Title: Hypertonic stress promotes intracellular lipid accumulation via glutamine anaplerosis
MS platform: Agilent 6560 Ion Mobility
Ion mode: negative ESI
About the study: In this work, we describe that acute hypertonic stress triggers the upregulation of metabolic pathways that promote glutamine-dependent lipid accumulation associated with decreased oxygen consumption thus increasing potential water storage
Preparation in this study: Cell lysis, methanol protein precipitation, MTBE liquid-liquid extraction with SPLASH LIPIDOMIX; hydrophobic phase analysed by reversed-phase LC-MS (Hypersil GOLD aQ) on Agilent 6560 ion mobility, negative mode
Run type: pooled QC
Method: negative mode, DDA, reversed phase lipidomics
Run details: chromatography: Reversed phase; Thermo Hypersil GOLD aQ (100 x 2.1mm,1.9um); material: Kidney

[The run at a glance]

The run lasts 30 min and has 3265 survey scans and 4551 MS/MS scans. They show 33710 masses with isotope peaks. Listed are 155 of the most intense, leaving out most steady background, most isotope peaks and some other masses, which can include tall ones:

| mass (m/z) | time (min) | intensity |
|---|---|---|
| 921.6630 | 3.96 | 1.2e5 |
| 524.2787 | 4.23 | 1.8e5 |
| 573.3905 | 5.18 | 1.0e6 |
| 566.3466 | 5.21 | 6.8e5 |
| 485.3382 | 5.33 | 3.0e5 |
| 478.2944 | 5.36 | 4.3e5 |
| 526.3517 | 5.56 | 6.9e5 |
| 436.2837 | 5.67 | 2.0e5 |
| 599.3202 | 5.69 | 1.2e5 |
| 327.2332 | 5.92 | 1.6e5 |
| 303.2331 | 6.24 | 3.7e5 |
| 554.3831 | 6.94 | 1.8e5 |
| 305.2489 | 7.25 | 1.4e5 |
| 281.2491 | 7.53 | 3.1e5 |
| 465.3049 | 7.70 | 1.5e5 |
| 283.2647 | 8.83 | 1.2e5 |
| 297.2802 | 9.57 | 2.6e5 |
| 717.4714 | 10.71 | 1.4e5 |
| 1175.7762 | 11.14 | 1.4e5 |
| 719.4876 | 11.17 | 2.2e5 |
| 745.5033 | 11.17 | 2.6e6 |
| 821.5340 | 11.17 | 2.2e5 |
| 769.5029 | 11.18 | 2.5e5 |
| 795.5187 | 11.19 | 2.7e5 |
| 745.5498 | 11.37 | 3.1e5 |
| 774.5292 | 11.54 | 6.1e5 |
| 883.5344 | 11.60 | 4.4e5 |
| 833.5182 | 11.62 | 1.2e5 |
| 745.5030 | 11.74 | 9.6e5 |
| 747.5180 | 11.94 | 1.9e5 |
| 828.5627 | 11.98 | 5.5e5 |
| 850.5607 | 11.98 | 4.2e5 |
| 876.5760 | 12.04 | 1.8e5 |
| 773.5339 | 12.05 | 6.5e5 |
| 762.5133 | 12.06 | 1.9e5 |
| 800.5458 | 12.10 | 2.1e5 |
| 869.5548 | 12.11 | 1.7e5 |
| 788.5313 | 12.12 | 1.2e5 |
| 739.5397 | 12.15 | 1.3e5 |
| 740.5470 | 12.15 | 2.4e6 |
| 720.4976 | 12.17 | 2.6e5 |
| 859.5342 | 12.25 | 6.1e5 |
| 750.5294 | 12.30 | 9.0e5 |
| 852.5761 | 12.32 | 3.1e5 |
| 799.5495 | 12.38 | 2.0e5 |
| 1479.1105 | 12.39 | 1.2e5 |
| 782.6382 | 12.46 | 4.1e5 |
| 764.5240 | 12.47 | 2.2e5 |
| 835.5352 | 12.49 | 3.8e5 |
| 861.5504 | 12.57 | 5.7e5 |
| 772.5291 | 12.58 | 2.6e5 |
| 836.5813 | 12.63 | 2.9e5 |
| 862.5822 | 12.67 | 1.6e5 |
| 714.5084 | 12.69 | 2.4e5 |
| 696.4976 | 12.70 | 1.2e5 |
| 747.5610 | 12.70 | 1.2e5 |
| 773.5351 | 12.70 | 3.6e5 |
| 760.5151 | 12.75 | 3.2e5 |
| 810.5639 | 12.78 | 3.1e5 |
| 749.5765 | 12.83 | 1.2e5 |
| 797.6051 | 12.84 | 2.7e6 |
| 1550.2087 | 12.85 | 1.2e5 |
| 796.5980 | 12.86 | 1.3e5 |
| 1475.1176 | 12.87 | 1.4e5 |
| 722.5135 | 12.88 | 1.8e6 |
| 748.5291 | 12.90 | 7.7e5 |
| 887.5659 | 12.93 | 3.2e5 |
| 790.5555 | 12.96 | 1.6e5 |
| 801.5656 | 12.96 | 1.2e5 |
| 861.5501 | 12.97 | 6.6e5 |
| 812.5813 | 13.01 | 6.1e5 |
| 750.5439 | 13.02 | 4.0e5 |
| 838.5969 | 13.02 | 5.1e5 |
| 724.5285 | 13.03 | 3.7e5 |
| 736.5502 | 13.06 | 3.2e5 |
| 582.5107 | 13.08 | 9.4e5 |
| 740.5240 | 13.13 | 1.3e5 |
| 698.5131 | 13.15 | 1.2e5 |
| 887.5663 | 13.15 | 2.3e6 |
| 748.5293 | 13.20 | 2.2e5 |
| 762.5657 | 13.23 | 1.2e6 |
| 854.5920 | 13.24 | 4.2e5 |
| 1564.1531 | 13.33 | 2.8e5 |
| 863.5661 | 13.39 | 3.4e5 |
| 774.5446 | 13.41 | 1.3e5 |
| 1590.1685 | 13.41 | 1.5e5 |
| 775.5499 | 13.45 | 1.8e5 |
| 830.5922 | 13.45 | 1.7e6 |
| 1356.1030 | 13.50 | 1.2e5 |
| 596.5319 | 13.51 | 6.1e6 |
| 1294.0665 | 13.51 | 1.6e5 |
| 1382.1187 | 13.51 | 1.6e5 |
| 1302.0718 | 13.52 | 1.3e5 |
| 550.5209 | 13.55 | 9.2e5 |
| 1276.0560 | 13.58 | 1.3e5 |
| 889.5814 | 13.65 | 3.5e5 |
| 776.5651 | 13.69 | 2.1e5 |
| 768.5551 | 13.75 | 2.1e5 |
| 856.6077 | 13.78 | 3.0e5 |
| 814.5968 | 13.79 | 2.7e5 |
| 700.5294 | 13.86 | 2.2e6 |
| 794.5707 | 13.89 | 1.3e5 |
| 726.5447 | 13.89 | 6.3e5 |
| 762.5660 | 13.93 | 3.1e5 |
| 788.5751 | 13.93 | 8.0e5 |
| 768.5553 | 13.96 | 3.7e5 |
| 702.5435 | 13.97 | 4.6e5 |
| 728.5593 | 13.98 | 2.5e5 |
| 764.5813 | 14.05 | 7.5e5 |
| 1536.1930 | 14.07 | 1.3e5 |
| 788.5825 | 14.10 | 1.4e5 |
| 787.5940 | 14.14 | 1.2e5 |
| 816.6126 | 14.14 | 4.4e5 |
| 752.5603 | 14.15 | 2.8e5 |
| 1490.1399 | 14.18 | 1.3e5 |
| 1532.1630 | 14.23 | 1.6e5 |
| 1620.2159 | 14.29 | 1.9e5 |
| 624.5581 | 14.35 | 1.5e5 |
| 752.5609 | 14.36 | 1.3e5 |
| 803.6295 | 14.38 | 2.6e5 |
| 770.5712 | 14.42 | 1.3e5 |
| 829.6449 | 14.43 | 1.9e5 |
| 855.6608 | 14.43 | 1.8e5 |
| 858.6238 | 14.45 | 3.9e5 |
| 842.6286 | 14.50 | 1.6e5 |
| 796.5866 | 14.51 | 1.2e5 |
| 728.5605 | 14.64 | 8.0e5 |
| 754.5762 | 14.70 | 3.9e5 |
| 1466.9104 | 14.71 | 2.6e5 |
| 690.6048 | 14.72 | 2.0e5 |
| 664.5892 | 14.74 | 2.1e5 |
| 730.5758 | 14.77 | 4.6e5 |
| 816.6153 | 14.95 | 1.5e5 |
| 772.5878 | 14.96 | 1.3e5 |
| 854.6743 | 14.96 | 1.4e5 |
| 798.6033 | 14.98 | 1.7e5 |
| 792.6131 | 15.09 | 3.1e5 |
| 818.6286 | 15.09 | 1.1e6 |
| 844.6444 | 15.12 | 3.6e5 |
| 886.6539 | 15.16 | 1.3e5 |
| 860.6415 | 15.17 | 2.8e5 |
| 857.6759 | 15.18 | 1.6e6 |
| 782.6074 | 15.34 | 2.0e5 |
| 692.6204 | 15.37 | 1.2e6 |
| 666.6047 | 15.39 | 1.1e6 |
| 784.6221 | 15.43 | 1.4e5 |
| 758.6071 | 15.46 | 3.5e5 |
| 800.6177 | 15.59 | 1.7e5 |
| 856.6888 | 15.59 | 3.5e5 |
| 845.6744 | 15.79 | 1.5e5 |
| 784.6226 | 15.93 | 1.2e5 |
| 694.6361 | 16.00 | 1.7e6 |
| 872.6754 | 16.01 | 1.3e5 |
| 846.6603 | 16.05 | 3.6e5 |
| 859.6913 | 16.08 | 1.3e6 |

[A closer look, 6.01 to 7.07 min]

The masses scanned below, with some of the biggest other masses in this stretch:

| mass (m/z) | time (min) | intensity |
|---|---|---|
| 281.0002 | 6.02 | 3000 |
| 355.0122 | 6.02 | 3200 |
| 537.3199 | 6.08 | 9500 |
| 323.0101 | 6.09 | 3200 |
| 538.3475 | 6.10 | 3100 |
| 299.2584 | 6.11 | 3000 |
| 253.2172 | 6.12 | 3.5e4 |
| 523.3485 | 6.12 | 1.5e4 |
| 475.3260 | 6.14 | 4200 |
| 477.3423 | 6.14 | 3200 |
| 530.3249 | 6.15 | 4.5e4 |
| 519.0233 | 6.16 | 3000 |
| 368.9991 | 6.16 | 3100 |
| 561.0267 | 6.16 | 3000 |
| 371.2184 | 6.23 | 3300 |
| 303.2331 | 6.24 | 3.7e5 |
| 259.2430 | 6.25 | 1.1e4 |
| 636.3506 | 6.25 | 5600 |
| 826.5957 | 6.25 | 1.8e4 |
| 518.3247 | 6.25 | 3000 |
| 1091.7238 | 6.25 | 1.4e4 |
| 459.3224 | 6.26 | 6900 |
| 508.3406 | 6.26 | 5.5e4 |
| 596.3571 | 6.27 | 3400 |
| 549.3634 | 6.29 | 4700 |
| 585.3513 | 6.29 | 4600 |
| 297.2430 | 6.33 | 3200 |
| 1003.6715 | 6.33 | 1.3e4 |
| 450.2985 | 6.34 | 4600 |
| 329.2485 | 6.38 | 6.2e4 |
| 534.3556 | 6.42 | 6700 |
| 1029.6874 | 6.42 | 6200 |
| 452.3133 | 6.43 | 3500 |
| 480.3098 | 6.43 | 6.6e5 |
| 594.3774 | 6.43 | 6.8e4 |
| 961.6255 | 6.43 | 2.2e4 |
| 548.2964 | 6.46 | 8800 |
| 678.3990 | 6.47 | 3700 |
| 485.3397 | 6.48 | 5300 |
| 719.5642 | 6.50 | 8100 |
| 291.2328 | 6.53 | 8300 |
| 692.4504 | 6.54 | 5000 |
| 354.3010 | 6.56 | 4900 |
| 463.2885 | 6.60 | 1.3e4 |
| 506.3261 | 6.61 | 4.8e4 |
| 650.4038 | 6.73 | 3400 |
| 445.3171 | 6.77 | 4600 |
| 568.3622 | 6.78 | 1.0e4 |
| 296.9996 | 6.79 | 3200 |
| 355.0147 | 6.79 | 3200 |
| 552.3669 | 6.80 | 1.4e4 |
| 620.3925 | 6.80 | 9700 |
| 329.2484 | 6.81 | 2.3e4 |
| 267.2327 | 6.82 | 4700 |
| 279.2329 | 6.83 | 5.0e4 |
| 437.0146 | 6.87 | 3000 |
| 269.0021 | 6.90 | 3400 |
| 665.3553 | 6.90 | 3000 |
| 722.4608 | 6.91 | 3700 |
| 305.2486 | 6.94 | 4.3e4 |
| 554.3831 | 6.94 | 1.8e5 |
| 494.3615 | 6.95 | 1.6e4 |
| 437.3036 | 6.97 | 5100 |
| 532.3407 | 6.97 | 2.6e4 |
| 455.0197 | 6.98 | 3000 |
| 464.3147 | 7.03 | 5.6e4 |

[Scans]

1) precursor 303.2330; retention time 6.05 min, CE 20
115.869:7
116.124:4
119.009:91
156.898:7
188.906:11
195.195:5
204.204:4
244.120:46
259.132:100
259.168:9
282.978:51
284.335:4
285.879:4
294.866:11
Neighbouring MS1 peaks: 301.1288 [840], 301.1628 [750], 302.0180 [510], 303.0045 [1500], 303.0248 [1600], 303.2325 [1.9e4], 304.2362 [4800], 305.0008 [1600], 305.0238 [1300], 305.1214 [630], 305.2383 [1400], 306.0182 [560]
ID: Ion formula probably C20H31O2-. This scan alone may not settle the call. Some main peaks are unassigned, so the spectrum may be mixed.

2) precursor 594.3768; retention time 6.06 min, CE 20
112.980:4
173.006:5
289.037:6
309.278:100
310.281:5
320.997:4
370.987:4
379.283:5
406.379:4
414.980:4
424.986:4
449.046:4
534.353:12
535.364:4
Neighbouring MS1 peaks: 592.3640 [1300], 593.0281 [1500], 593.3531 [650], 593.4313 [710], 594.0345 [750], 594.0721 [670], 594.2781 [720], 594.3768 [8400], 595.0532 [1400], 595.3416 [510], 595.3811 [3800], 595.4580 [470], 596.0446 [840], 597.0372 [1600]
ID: Level 3: LPC 20:1 | C28H56NO7P | [M+HCOO]-.
Annotated peaks: 379.283 C23H39O4-

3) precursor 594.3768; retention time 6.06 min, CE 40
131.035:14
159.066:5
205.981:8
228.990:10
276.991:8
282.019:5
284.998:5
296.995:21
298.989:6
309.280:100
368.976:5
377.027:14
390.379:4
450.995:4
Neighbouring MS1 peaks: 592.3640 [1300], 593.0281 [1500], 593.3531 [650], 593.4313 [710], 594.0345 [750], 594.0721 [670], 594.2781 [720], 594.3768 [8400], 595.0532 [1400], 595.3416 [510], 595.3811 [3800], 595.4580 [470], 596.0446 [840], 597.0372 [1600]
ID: Probably LPC 20:1, C28H56NO7P, as [M+HCOO]-. Estimated probability 0.75.
Annotated peaks: 131.035 C5H7O4-; 159.066 C7H11O4-; 228.990 C8H6O6P-; 309.280 C20H37O2-

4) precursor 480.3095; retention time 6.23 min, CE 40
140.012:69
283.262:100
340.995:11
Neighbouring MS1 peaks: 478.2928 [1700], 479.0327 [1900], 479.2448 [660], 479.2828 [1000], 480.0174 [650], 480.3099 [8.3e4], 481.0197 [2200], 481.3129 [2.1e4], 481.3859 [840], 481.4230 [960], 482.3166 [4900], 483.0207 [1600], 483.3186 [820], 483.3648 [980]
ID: Ion formula probably C23H47NO7P-. This scan alone may not settle the call.

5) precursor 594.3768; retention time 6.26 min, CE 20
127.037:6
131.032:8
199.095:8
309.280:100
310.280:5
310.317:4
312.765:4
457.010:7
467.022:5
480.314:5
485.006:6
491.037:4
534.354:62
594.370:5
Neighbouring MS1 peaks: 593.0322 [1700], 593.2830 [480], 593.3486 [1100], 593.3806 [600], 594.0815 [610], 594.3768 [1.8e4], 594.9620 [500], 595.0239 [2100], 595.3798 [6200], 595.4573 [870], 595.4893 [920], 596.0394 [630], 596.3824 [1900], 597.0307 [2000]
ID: Fragments are those of a lysophosphatidylcholine. Mass fits LPC 20:1, C28H56NO7P, as [M+HCOO]-.
Annotated peaks: 309.280 C20H37O2-; 534.354 C27H53NO7P- (C2H4O2 lost); 594.370 C29H57NO9P- precursor

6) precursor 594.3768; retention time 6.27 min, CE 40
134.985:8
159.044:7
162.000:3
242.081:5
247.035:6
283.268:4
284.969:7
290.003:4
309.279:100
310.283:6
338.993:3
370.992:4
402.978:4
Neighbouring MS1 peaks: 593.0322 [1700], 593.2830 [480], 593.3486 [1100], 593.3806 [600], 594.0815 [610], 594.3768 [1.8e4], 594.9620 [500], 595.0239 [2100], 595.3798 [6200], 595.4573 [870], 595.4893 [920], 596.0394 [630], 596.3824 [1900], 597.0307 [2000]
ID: Tentatively the lipid LPC 20:1 (C28H56NO7P, [M+HCOO]-). This scan alone may not settle the call. Estimated probability 0.69.
Annotated peaks: 134.985 C3H4O4P-; 242.081 C14H12NO3-; 309.279 C20H37O2-

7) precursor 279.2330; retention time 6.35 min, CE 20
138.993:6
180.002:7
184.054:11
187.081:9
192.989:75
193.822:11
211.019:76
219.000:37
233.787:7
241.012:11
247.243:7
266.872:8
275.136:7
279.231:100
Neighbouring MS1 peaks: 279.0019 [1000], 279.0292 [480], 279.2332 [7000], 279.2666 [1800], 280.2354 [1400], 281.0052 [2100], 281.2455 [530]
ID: Ion formula probably C18H31O2-. Some main peaks are unassigned, so the spectrum may be mixed.

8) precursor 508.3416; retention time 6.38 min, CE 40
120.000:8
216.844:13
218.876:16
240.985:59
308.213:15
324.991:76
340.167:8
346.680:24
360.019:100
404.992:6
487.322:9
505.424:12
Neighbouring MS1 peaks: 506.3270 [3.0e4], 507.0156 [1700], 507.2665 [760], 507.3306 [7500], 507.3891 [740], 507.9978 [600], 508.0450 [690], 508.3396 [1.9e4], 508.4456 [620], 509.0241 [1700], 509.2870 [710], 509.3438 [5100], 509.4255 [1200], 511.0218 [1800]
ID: Ion formula probably C25H51NO7P-. Some main peaks are unassigned, so the spectrum may be mixed.

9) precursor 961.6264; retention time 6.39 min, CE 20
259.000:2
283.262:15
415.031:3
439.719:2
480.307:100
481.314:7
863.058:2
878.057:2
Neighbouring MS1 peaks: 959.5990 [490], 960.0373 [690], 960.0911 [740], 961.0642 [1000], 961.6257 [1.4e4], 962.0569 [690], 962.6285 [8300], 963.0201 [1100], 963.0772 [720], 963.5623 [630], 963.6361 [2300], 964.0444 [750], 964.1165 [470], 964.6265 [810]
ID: Comes out with scan 4, and the two masses fit one molecule, C23H48NO7P, as [M-H]- there and [2M-H]- here. So this ion is probably C46H95N2O14P2-.
Annotated peaks: 480.307 C23H47NO7P-

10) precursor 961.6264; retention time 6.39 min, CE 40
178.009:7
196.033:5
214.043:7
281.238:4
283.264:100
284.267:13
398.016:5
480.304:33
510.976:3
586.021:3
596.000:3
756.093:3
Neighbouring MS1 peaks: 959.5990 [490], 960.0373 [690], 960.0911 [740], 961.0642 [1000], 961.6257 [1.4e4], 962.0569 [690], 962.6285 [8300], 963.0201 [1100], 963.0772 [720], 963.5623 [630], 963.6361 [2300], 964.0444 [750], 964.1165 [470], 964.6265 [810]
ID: Appears at about the same time as scan 4, and the two masses fit one molecule, C23H48NO7P, as [M-H]- there and [2M-H]- here. Probably LPE 18:0, C23H48NO7P, as [2M-H]-. Another ion of the same compound would help confirm this. Estimated probability 0.76.
Annotated peaks: 283.264 C18H35O2-

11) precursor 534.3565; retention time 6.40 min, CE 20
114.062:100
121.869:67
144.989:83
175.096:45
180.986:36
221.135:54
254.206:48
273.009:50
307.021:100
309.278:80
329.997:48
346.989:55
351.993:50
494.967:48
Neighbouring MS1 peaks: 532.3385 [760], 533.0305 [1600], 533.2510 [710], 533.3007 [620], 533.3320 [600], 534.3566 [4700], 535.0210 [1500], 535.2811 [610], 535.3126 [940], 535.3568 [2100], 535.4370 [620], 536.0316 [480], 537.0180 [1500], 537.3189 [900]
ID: Elutes with scan 5, which has this ion among its fragments, so it may be a piece broken off in the ion source. Without that clue: Ion formula probably C27H53NO7P-. Another ion of the same compound would help confirm this. Some main peaks are unassigned, so the spectrum may be mixed.

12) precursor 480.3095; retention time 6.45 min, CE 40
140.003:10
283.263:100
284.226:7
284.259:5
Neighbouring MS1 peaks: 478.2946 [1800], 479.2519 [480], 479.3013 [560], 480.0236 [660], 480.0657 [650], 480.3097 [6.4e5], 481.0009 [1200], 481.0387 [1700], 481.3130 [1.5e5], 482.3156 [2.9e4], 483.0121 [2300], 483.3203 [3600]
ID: Comes out with scan 10, and together they fit one molecule, C23H48NO7P, as [2M-H]- there and [M-H]- here. Probably LPE 18:0, C23H48NO7P, as [M-H]-. Estimated probability 0.81.
Annotated peaks: 283.263 C18H35O2-; 284.259 C17H34NO2-

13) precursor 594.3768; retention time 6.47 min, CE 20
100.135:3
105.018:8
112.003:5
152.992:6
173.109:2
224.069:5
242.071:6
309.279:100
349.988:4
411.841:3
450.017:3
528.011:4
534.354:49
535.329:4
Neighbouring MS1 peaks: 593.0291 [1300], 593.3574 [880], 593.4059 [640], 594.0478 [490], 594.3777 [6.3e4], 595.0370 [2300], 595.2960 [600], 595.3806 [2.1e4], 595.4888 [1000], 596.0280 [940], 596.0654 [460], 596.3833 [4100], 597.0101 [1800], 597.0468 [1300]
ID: Fragments are those of a lysophosphatidylcholine. Mass fits LPC 20:1, C28H56NO7P, as [M+HCOO]-. Double-bond position and branching are not determined.
Annotated peaks: 105.018 C3H5O4-; 112.003 C4H2NO3-; 224.069 C7H15NO5P-; 309.279 C20H37O2-; 534.354 C27H53NO7P- (C2H4O2 lost)

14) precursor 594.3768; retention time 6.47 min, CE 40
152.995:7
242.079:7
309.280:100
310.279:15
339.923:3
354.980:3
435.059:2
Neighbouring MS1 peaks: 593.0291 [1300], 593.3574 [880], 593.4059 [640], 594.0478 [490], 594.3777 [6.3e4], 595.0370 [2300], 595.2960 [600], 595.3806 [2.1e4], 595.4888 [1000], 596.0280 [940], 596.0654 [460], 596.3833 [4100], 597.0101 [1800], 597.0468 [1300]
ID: Composition C29H57NO9P-; not identified further.

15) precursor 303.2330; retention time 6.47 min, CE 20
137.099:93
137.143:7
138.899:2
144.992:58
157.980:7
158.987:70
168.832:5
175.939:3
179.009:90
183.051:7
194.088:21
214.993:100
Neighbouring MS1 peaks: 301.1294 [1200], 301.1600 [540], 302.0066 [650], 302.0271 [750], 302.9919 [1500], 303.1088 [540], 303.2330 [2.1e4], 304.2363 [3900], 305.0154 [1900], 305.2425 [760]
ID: Ion formula probably C20H31O2-. Some main peaks are unassigned, so the spectrum may be mixed.

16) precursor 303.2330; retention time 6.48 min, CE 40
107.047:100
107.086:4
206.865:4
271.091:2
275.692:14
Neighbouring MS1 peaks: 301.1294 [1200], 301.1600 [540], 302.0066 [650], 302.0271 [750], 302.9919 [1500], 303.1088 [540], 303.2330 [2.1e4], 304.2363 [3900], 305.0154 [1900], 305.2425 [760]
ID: Ion formula probably C20H31O2-. Some main peaks are unassigned, so the spectrum may be mixed.

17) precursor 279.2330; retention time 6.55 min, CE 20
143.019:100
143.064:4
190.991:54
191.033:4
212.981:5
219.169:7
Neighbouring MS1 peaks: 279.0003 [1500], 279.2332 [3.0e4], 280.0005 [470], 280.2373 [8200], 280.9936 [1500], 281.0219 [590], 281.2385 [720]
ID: Ion formula probably C18H31O2-. Some main peaks are unassigned, so the spectrum may be mixed.

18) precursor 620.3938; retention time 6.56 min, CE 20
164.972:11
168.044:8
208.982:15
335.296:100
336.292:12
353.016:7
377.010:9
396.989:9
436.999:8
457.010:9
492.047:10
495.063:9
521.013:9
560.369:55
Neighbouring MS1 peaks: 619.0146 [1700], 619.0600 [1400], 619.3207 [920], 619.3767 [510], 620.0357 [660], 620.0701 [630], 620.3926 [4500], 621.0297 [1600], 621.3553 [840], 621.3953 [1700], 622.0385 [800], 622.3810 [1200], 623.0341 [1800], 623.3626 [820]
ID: lysophosphatidylcholine; LPC 22:2; C30H58NO7P; [M+HCOO]-.
Annotated peaks: 560.369 C29H55NO7P- (C2H4O2 lost)

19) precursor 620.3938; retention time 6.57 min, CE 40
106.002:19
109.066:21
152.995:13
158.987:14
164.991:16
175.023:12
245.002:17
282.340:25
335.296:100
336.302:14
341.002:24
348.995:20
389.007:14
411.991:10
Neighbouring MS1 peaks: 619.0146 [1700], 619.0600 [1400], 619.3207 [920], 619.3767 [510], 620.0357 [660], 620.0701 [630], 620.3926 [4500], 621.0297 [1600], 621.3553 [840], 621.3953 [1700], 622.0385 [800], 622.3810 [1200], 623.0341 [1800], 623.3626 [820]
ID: Ion formula probably C31H59NO9P-. Estimated probability 0.83.
Annotated peaks: 109.066 C7H9O-; 152.995 C3H6O5P-

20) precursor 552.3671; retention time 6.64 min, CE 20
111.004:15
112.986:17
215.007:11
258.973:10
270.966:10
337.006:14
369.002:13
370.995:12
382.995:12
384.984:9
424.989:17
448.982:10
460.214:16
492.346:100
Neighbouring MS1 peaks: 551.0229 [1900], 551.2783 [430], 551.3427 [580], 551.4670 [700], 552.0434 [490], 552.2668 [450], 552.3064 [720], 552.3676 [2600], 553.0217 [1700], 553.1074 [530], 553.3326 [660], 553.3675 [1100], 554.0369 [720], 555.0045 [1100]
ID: Composition C27H55NO8P-; not identified further. The spectrum may be mixed.

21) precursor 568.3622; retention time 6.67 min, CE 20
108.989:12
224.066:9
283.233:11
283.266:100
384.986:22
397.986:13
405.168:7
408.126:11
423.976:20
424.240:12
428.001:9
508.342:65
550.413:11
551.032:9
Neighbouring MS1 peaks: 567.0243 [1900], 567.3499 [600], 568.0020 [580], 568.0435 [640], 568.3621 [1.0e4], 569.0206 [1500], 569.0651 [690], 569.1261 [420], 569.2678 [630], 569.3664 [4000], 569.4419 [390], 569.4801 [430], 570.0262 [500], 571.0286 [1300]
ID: Composition C27H55NO9P-; not identified further.

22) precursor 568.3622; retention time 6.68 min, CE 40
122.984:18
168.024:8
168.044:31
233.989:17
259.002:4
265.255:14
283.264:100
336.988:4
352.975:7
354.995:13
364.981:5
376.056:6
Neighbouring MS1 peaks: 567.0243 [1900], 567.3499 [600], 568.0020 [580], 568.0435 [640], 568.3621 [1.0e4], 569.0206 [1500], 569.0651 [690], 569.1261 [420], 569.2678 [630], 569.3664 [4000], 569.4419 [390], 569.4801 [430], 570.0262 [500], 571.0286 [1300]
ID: Tentatively the lipid LPC 18:0 (C26H54NO7P, [M+HCOO]-). This scan alone may not settle the call. Estimated probability 0.54.
Annotated peaks: 283.264 C18H35O2-

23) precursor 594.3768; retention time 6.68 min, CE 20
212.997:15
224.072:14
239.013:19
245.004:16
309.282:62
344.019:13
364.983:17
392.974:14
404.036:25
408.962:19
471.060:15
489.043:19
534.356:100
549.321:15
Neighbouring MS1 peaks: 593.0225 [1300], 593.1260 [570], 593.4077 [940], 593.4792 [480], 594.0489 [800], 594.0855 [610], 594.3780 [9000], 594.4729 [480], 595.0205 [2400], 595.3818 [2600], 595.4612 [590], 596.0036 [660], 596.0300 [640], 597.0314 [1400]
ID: Probably LPC 20:1, C28H56NO7P, as [M+HCOO]-.

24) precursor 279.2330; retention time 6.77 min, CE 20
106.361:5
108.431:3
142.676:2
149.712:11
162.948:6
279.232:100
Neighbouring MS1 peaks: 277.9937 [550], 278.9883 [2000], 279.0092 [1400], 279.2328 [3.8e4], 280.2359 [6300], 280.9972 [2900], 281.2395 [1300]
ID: Ion formula probably C18H31O2-. This scan alone may not settle the call.

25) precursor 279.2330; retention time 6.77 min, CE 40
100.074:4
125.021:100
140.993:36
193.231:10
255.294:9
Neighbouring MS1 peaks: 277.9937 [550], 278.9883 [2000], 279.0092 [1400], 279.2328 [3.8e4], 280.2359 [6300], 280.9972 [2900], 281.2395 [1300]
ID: Ion formula probably C18H31O2-. Some main peaks are unassigned, so the spectrum may be mixed.

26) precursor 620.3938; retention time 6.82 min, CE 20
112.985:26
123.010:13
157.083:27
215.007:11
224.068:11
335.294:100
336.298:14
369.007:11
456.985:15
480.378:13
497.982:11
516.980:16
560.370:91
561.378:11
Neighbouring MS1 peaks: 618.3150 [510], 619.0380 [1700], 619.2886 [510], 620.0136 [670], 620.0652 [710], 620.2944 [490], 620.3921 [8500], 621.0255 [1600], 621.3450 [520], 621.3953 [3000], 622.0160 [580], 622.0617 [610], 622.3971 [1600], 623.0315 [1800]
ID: [M+HCOO]- of LPC 22:2, C30H58NO7P (rule-based lipid annotation).
Annotated peaks: 224.068 C7H15NO5P-; 335.294 C22H39O2-; 560.370 C29H55NO7P- (C2H4O2 lost)

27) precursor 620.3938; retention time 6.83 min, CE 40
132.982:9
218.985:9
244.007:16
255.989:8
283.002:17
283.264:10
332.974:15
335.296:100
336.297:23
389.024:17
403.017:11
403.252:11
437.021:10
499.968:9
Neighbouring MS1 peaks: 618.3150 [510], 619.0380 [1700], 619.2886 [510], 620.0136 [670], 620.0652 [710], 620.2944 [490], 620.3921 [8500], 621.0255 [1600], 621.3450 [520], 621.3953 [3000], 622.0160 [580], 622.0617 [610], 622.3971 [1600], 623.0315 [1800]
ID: Tentatively the lipid LPC 22:2 (C30H58NO7P, [M+HCOO]-).

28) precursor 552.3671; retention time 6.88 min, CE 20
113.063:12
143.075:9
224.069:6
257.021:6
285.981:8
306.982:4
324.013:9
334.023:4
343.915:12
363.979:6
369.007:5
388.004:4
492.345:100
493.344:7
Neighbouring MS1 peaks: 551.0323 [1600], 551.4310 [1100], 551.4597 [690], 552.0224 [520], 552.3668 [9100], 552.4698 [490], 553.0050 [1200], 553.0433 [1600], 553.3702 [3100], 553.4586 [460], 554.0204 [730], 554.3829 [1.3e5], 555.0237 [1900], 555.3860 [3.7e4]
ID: Ion formula probably C27H55NO8P-. Estimated probability 0.83.
Annotated peaks: 224.069 C7H15NO5P-; 492.345 C25H51NO6P- (C2H4O2 lost)

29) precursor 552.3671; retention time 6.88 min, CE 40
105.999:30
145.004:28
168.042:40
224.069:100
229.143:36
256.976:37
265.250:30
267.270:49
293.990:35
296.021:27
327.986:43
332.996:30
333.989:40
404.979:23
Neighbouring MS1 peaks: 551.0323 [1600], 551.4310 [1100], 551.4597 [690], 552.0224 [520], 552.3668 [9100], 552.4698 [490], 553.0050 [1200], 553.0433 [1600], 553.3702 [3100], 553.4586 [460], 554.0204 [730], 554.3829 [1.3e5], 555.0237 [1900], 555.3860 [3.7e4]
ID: Ion formula probably C27H55NO8P-.

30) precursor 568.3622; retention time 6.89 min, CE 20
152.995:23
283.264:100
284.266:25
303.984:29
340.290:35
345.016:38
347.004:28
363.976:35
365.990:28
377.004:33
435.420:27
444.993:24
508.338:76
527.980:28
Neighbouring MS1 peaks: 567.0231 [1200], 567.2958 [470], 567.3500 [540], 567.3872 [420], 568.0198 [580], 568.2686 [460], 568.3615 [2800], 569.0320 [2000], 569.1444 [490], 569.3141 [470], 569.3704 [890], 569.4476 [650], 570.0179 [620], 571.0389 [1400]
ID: Composition C27H55NO9P-; not identified further. Some main peaks are unassigned, so the spectrum may be mixed. The spectrum may be mixed.

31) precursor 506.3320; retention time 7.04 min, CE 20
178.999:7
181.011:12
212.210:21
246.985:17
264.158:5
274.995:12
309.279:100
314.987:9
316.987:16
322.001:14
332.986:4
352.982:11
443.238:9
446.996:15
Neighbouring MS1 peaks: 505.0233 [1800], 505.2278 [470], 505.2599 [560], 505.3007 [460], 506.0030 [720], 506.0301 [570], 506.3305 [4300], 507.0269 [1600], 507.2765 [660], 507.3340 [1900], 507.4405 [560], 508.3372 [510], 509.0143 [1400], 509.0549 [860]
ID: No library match. Formula candidates: C29H48NO4S- 0.09.

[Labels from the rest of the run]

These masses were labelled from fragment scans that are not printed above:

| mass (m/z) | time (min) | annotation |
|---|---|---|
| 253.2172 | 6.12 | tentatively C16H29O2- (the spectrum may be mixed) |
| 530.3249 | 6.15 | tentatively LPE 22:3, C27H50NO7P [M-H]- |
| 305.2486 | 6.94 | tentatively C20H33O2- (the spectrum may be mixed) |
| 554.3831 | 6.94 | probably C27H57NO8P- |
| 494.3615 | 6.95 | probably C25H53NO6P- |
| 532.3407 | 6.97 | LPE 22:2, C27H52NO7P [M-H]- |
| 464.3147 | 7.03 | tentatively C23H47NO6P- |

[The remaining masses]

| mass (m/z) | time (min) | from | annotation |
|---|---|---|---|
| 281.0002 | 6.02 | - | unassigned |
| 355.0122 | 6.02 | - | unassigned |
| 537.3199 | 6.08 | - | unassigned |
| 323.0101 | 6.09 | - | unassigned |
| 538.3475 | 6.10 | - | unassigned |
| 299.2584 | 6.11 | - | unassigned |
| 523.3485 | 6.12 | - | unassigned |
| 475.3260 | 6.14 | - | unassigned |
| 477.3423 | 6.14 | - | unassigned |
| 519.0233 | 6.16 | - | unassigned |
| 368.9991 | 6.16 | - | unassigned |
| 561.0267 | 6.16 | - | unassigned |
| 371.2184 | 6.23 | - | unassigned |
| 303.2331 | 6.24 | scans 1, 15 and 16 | tentatively C20H31O2- (the spectrum may be mixed) |
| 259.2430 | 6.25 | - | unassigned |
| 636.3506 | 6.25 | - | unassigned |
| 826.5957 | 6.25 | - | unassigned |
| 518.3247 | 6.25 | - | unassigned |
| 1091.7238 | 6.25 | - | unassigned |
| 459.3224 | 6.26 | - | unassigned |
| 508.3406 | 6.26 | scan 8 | tentatively C25H51NO7P- (the spectrum may be mixed) |
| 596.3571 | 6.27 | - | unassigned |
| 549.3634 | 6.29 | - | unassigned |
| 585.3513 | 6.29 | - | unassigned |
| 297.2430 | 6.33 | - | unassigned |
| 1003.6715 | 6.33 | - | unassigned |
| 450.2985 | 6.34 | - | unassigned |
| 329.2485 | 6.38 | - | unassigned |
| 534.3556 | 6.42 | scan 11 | tentatively C27H53NO7P- (the spectrum may be mixed) |
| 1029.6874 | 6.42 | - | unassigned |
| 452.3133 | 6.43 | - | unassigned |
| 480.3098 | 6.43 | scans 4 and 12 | likely LPE 18:0, C23H48NO7P [M-H]- |
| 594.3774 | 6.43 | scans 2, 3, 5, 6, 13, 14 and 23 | LPC 20:1, C28H56NO7P [M+HCOO]- |
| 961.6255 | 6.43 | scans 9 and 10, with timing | probably [2M-H]- of the molecule that gives 480.3098 (likely LPE 18:0) |
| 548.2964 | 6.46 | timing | probably [M-H+HCOONa]- of the molecule that gives 480.3098 (likely LPE 18:0) |
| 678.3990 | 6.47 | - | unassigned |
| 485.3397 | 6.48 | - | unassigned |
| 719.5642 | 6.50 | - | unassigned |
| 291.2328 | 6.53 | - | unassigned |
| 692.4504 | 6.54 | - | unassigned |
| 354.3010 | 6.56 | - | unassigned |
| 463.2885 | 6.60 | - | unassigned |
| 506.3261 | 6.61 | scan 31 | unassigned |
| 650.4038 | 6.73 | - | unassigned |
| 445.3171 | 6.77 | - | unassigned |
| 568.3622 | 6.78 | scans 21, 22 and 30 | tentatively LPC 18:0, C26H54NO7P [M+HCOO]- |
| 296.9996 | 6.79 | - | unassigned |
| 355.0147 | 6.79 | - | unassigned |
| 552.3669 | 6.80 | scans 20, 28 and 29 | probably C27H55NO8P- (the spectrum may be mixed) |
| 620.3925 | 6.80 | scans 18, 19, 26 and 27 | LPC 22:2, C30H58NO7P [M+HCOO]- |
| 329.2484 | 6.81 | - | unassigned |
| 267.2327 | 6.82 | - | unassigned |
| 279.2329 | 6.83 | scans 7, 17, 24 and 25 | tentatively C18H31O2- (the spectrum may be mixed) |
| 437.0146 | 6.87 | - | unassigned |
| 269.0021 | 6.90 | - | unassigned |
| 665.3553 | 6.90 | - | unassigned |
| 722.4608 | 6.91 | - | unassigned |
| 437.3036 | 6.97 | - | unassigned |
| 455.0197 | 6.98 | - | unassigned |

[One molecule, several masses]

- At 6.43 min, 3 masses probably come from one molecule, likely LPE 18:0 (C23H48NO7P): 480.3098 [M-H]-, 548.2964 [M-H+HCOONa]- and 961.6255 [2M-H]-.